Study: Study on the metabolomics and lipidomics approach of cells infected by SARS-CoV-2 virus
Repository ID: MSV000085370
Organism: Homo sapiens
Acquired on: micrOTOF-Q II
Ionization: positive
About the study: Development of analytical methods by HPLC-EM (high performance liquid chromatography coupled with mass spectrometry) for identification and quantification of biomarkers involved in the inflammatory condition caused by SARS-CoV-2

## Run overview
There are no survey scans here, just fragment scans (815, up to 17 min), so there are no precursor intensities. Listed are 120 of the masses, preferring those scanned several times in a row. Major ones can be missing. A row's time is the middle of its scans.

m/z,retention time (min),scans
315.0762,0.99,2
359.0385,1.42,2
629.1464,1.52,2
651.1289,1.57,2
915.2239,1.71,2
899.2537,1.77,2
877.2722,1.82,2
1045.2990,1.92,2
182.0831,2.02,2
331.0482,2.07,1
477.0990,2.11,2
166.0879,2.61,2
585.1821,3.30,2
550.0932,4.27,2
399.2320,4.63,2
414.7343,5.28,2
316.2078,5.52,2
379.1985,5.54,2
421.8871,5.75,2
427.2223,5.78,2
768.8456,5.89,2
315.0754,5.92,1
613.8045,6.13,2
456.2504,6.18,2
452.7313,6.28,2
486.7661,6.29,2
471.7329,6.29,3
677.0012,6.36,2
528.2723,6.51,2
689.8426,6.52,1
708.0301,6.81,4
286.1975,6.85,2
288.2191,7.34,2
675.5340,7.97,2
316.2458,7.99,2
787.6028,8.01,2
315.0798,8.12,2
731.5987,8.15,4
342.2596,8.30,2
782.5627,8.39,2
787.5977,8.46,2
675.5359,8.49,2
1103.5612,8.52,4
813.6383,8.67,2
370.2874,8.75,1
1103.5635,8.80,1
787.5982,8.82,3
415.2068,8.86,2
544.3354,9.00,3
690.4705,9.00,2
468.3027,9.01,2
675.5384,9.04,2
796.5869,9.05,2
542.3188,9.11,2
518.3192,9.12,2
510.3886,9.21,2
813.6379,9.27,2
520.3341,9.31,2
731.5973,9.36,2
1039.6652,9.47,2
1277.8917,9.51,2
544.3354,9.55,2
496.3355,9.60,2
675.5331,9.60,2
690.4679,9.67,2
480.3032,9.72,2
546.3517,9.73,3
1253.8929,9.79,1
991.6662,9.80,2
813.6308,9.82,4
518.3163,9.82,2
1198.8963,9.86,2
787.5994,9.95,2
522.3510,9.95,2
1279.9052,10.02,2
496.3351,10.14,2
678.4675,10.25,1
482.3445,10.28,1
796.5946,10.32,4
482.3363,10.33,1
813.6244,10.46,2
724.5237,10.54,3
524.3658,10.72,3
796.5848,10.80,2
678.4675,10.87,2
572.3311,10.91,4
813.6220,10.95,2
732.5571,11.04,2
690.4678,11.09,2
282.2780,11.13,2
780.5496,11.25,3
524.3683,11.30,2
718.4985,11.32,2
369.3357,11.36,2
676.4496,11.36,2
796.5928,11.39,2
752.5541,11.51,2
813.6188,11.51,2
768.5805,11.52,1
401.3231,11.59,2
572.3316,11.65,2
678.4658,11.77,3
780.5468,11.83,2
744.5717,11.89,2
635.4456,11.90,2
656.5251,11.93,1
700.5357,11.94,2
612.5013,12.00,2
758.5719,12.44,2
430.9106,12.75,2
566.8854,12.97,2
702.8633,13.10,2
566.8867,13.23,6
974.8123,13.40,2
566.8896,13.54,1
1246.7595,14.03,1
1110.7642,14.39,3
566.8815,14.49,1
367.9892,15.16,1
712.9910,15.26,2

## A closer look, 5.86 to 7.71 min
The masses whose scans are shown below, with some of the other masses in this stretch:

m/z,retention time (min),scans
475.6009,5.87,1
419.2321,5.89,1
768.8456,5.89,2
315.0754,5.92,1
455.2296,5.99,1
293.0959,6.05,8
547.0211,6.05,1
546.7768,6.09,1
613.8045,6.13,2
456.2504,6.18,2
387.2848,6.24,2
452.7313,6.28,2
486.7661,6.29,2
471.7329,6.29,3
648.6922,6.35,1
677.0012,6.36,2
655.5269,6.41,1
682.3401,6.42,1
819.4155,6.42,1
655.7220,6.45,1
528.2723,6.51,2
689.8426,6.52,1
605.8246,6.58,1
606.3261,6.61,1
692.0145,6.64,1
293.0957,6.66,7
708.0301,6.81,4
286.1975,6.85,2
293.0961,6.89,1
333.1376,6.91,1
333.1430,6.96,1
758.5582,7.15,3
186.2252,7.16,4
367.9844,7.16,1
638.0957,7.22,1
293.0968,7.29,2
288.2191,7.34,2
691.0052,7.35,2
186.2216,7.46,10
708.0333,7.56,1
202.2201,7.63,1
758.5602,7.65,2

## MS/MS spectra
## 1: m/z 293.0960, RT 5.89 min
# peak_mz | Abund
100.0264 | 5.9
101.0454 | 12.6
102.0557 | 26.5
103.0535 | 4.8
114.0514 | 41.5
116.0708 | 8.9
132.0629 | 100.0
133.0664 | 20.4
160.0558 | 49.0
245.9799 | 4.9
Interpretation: Ion formula probably C10H17N2O8+. A better scan would help confirm this.

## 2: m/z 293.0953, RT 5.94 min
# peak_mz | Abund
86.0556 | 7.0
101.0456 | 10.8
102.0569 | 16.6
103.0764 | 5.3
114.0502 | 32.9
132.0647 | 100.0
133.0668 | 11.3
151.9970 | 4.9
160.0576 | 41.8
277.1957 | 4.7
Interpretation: [M+H]+ of C10H16N2O8, probably EDTA, O=C(O)CN(CCN(CC(=O)O)CC(=O)O)CC(=O)O. (p = 0.81). Likely class: Carboxylic acids and derivatives. A better scan would help confirm this.
Annotated peaks:
- 132.0647 C5H10NO3+ (loss of C5H7NO5)
Ranked candidates for C10H16N2O8 [M+H]+:
- EDTA, O=C(O)CN(CCN(CC(=O)O)CC(=O)O)CC(=O)O: 81%
- not listed: 19%

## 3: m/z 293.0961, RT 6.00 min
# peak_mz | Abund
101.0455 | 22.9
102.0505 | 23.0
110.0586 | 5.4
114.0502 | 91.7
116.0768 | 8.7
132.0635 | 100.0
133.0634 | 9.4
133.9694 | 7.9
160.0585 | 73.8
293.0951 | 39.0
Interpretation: The ion is C10H17N2O8+. A better scan would help confirm this.

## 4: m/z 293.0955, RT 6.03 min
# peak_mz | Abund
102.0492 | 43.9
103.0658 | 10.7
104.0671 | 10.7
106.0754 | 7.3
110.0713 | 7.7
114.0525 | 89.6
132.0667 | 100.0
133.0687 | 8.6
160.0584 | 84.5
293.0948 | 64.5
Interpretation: [M+H]+ of C10H16N2O8, probably EDTA, O=C(O)CN(CCN(CC(=O)O)CC(=O)O)CC(=O)O. (p = 0.87). Likely class: Carboxylic acids and derivatives. A better scan would help confirm this.
Annotated peaks:
- 293.0948 C10H17N2O8+ (precursor)
- 160.0584 C6H10NO4+ (piece *CCN(CC(=O)O)CC(=O)O)
- 132.0667 C8H8N2+•
Ranked candidates for C10H16N2O8 [M+H]+:
- EDTA, O=C(O)CN(CCN(CC(=O)O)CC(=O)O)CC(=O)O: 87%
- not listed: 13%

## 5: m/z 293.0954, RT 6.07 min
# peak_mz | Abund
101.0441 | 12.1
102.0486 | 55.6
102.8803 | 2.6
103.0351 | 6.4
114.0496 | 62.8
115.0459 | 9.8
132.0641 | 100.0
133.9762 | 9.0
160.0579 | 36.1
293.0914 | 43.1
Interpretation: The ion is C10H17N2O8+. A better scan would help confirm this.

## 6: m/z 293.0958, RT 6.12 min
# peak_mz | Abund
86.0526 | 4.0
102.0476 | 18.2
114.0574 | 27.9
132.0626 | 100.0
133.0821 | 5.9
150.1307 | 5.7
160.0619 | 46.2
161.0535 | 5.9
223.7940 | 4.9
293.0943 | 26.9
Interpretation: The ion is C10H17N2O8+. A better scan would help confirm this.

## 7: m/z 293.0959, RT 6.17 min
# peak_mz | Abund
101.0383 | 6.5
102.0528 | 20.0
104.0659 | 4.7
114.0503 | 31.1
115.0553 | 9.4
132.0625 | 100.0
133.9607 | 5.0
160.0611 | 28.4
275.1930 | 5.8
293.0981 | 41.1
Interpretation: Ion formula probably C10H17N2O8+. A better scan would help confirm this.

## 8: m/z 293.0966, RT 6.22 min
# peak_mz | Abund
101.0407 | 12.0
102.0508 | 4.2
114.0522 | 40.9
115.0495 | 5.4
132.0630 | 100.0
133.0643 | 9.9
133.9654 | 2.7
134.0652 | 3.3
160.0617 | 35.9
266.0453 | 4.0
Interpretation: Ion formula probably C10H17N2O8+. A better scan would help confirm this.

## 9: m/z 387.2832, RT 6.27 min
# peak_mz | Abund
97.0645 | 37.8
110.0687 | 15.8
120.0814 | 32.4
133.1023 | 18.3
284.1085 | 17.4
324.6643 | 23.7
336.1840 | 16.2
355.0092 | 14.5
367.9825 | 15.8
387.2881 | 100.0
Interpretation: Low-mass fragments fit 97.0645 C6H9O+.

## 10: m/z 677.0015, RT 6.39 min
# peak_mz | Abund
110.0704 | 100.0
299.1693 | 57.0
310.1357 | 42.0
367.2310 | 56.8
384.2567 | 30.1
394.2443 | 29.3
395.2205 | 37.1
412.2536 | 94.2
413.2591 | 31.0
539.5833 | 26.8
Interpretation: No confident match or formula.

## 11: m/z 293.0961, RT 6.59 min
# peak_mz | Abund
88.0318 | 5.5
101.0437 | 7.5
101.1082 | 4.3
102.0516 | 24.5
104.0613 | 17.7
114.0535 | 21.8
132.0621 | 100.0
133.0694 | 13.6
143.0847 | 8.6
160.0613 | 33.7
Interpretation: Ion formula probably C10H17N2O8+. A better scan would help confirm this.

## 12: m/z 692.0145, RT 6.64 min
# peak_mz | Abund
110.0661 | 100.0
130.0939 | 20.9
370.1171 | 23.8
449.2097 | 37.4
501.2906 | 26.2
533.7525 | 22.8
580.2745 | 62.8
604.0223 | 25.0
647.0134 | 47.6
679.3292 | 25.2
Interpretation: No confident match or formula.

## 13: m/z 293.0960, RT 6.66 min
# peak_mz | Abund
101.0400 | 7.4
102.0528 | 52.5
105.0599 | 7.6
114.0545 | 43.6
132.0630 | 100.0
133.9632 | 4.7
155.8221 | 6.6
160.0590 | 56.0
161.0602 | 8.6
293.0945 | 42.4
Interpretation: The ion is C10H17N2O8+. A better scan would help confirm this.

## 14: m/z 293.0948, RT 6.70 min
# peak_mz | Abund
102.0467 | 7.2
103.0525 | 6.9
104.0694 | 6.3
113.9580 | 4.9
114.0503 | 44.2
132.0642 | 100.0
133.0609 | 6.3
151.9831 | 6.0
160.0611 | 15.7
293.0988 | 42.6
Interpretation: Tentatively EDTA, O=C(O)CN(CCN(CC(=O)O)CC(=O)O)CC(=O)O (C10H16N2O8, [M+H]+). A better scan would help confirm this. (p = 0.70).
Annotated peaks:
- 293.0988 C10H17N2O8+ (precursor)
- 160.0611 C9H8N2O+•
- 133.0609 C4H9N2O3+ (loss of C6H8O5)
- 132.0642 C5H10NO3+ (loss of C5H7NO5)
- 104.0694 C4H10NO2+ (loss of C6H7NO6)
Ranked candidates for C10H16N2O8 [M+H]+:
- EDTA, O=C(O)CN(CCN(CC(=O)O)CC(=O)O)CC(=O)O: 70%
- O=CC(O)N(CCN(CC(=O)O)CC(=O)O)CC(=O)O: 4%
- CC(=O)ON(CCN(CC(=O)O)CC(=O)O)CC(=O)O: 4%
- O=COCN(CCN(CC(=O)O)CC(=O)O)CC(=O)O: 3%
- not listed: 19%

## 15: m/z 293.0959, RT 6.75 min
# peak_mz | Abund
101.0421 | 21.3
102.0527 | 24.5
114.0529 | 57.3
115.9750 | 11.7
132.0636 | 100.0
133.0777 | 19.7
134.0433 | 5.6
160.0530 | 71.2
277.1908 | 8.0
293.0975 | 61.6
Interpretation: The ion is C10H17N2O8+. A better scan would help confirm this.

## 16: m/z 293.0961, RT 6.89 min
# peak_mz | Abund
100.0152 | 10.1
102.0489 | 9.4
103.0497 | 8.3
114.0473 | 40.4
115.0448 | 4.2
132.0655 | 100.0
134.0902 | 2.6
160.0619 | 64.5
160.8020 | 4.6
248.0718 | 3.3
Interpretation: [M+H]+ of C10H16N2O8, probably EDTA, O=C(O)CN(CCN(CC(=O)O)CC(=O)O)CC(=O)O. (p = 0.86). Likely class: Carboxylic acids and derivatives.
Annotated peaks:
- 160.0619 C9H8N2O+•
- 132.0655 C5H10NO3+ (loss of C5H7NO5)
- 103.0497 C3H7N2O2+ (loss of C7H10O6)
Ranked candidates for C10H16N2O8 [M+H]+:
- EDTA, O=C(O)CN(CCN(CC(=O)O)CC(=O)O)CC(=O)O: 86%
- not listed: 14%

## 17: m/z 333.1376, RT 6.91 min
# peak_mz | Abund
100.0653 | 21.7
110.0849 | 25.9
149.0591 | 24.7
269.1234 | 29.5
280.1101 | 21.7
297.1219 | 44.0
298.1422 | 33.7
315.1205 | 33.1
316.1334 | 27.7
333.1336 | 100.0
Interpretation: Mass differences fit CH2O2 + H2O to 269.1234.

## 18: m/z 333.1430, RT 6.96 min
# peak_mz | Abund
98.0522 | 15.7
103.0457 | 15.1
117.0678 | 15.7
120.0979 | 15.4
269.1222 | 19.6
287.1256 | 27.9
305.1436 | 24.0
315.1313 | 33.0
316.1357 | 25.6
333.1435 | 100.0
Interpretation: Not annotated.

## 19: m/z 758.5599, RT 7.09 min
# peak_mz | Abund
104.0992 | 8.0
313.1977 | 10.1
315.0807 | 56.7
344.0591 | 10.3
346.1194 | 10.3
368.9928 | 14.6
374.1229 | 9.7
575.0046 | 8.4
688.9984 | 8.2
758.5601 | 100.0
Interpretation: Ion formula probably C42H81NO8P+. A better scan would help confirm this.

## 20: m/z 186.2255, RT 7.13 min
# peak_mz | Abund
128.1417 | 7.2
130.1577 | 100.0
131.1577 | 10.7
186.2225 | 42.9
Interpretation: Unknown.

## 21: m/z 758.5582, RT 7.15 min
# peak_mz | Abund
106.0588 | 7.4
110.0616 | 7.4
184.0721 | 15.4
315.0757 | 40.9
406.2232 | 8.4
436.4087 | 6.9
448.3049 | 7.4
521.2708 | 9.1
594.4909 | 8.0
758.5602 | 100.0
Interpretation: Ion formula probably C42H81NO8P+. A better scan would help confirm this.

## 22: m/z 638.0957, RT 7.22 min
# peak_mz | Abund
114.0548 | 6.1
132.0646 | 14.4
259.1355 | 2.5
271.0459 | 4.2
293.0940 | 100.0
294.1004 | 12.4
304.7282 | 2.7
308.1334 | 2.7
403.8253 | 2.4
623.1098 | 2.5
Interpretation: Low-mass fragments fit 132.0646 C5H10NO3+, 114.0548 C5H8NO2+. Tentative formulas, best first: C26H24NO18+ 0.24.

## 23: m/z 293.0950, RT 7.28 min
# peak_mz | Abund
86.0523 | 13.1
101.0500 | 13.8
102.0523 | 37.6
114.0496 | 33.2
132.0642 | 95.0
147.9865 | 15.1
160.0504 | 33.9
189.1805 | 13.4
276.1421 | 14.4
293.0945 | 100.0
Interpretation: Tentatively EDTA, O=C(O)CN(CCN(CC(=O)O)CC(=O)O)CC(=O)O (C10H16N2O8, [M+H]+).

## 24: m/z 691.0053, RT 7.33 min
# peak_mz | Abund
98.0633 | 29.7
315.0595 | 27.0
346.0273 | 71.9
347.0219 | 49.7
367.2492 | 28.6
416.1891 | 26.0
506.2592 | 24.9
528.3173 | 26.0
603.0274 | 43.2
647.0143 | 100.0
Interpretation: Mass differences fit CO2 to 647.0143.

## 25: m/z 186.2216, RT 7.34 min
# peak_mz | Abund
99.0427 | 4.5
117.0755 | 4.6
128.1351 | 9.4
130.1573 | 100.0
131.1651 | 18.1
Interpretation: The ion is C12H28N+. (p = 0.92). Likely class: Organonitrogen compounds.
Annotated peaks:
- 130.1573 C8H20N+ (loss of C4H8)

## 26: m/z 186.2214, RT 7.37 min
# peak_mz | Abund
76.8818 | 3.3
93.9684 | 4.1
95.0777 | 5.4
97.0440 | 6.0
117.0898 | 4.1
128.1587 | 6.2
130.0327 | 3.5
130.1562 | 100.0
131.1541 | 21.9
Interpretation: Ion formula probably C12H28N+. Much of the strong signal is not assigned to this ion.

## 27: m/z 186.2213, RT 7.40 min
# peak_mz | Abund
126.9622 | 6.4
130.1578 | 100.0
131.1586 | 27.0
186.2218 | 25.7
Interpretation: Ion formula probably C12H28N+. A better scan would help confirm this. (p = 0.81).
Annotated peaks:
- 186.2218 C12H28N+ (precursor)
- 130.1578 C8H20N+ (loss of C4H8)

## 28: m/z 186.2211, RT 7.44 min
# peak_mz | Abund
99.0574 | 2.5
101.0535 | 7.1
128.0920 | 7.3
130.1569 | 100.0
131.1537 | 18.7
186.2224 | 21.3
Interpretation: The ion is C12H28N+. A better scan would help confirm this. Much of the strong signal is not assigned to this ion.

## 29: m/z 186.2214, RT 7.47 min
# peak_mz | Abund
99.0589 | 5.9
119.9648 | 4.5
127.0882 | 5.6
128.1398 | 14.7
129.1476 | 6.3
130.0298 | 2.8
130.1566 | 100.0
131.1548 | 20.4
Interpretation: Ion formula probably C12H28N+. A better scan would help confirm this. Much of the strong signal is not assigned to this ion.

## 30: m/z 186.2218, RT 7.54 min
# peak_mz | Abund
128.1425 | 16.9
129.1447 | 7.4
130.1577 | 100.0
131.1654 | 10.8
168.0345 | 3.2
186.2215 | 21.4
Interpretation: Low-mass fragments fit 130.1577 C8H20N+, 128.1425 C8H18N+.

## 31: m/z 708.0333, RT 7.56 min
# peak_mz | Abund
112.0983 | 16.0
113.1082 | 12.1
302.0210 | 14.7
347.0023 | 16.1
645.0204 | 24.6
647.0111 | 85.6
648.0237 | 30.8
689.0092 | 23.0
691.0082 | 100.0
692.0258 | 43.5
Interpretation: Mass differences fit NH3 to 691.0082.

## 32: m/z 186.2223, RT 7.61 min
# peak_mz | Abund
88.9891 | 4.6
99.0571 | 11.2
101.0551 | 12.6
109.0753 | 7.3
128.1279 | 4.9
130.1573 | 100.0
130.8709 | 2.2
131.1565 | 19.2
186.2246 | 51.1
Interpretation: Unknown.

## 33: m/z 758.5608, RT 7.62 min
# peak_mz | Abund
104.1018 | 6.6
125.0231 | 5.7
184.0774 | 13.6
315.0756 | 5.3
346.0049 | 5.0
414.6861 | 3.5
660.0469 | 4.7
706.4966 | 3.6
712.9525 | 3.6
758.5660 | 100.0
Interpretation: Ion formula probably C42H81NO8P+.

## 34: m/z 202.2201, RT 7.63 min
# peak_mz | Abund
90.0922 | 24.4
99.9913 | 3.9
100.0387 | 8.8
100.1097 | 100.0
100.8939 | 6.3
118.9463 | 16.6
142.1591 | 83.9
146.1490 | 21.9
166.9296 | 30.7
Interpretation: Unknown.

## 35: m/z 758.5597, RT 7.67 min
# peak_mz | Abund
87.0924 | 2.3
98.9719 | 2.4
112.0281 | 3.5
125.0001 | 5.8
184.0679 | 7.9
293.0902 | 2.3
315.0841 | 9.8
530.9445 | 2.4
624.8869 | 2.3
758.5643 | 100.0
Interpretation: Ion formula probably C42H81NO8P+. A better scan would help confirm this.

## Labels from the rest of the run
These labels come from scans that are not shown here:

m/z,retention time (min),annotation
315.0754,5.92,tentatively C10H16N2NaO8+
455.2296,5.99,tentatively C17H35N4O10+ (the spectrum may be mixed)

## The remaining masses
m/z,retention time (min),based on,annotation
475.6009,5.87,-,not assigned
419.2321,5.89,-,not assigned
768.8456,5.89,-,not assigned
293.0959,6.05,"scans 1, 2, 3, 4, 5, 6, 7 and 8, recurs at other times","likely EDTA, C10H16N2O8 [M+H]+, usually a lab contaminant (perhaps background, or a peak's tail)"
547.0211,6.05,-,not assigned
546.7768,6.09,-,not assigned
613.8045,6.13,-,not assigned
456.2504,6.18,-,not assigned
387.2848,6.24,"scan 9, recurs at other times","not assigned (perhaps background, or a peak's tail)"
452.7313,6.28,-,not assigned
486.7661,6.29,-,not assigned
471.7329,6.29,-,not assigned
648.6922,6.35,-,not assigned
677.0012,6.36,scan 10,not assigned
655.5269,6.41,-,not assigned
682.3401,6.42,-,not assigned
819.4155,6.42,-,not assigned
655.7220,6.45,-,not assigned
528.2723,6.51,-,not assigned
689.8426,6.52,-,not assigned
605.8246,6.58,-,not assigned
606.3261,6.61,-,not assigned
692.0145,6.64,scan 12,not assigned
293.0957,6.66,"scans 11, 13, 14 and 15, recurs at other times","tentatively EDTA, C10H16N2O8 [M+H]+, usually a lab contaminant (perhaps background, or a peak's tail)"
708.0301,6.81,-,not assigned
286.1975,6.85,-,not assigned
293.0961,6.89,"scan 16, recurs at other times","likely EDTA, C10H16N2O8 [M+H]+, usually a lab contaminant (perhaps background, or a peak's tail)"
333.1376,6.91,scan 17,not assigned
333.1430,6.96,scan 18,not assigned
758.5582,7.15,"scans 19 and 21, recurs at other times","tentatively C42H81NO8P+ (perhaps background, or a peak's tail)"
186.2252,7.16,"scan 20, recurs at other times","not assigned (perhaps background, or a peak's tail)"
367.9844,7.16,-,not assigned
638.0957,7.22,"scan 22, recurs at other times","not assigned (perhaps background, or a peak's tail)"
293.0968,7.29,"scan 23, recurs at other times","tentatively EDTA, C10H16N2O8 [M+H]+, usually a lab contaminant (perhaps background, or a peak's tail)"
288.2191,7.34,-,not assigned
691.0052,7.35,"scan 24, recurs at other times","not assigned (perhaps background, or a peak's tail)"
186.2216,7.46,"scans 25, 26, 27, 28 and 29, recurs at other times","C12H28N+ (perhaps background, or a peak's tail)"
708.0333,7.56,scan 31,not assigned
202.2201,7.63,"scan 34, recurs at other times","not assigned (perhaps background, or a peak's tail)"
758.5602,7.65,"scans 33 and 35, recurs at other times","tentatively C42H81NO8P+ (perhaps background, or a peak's tail)"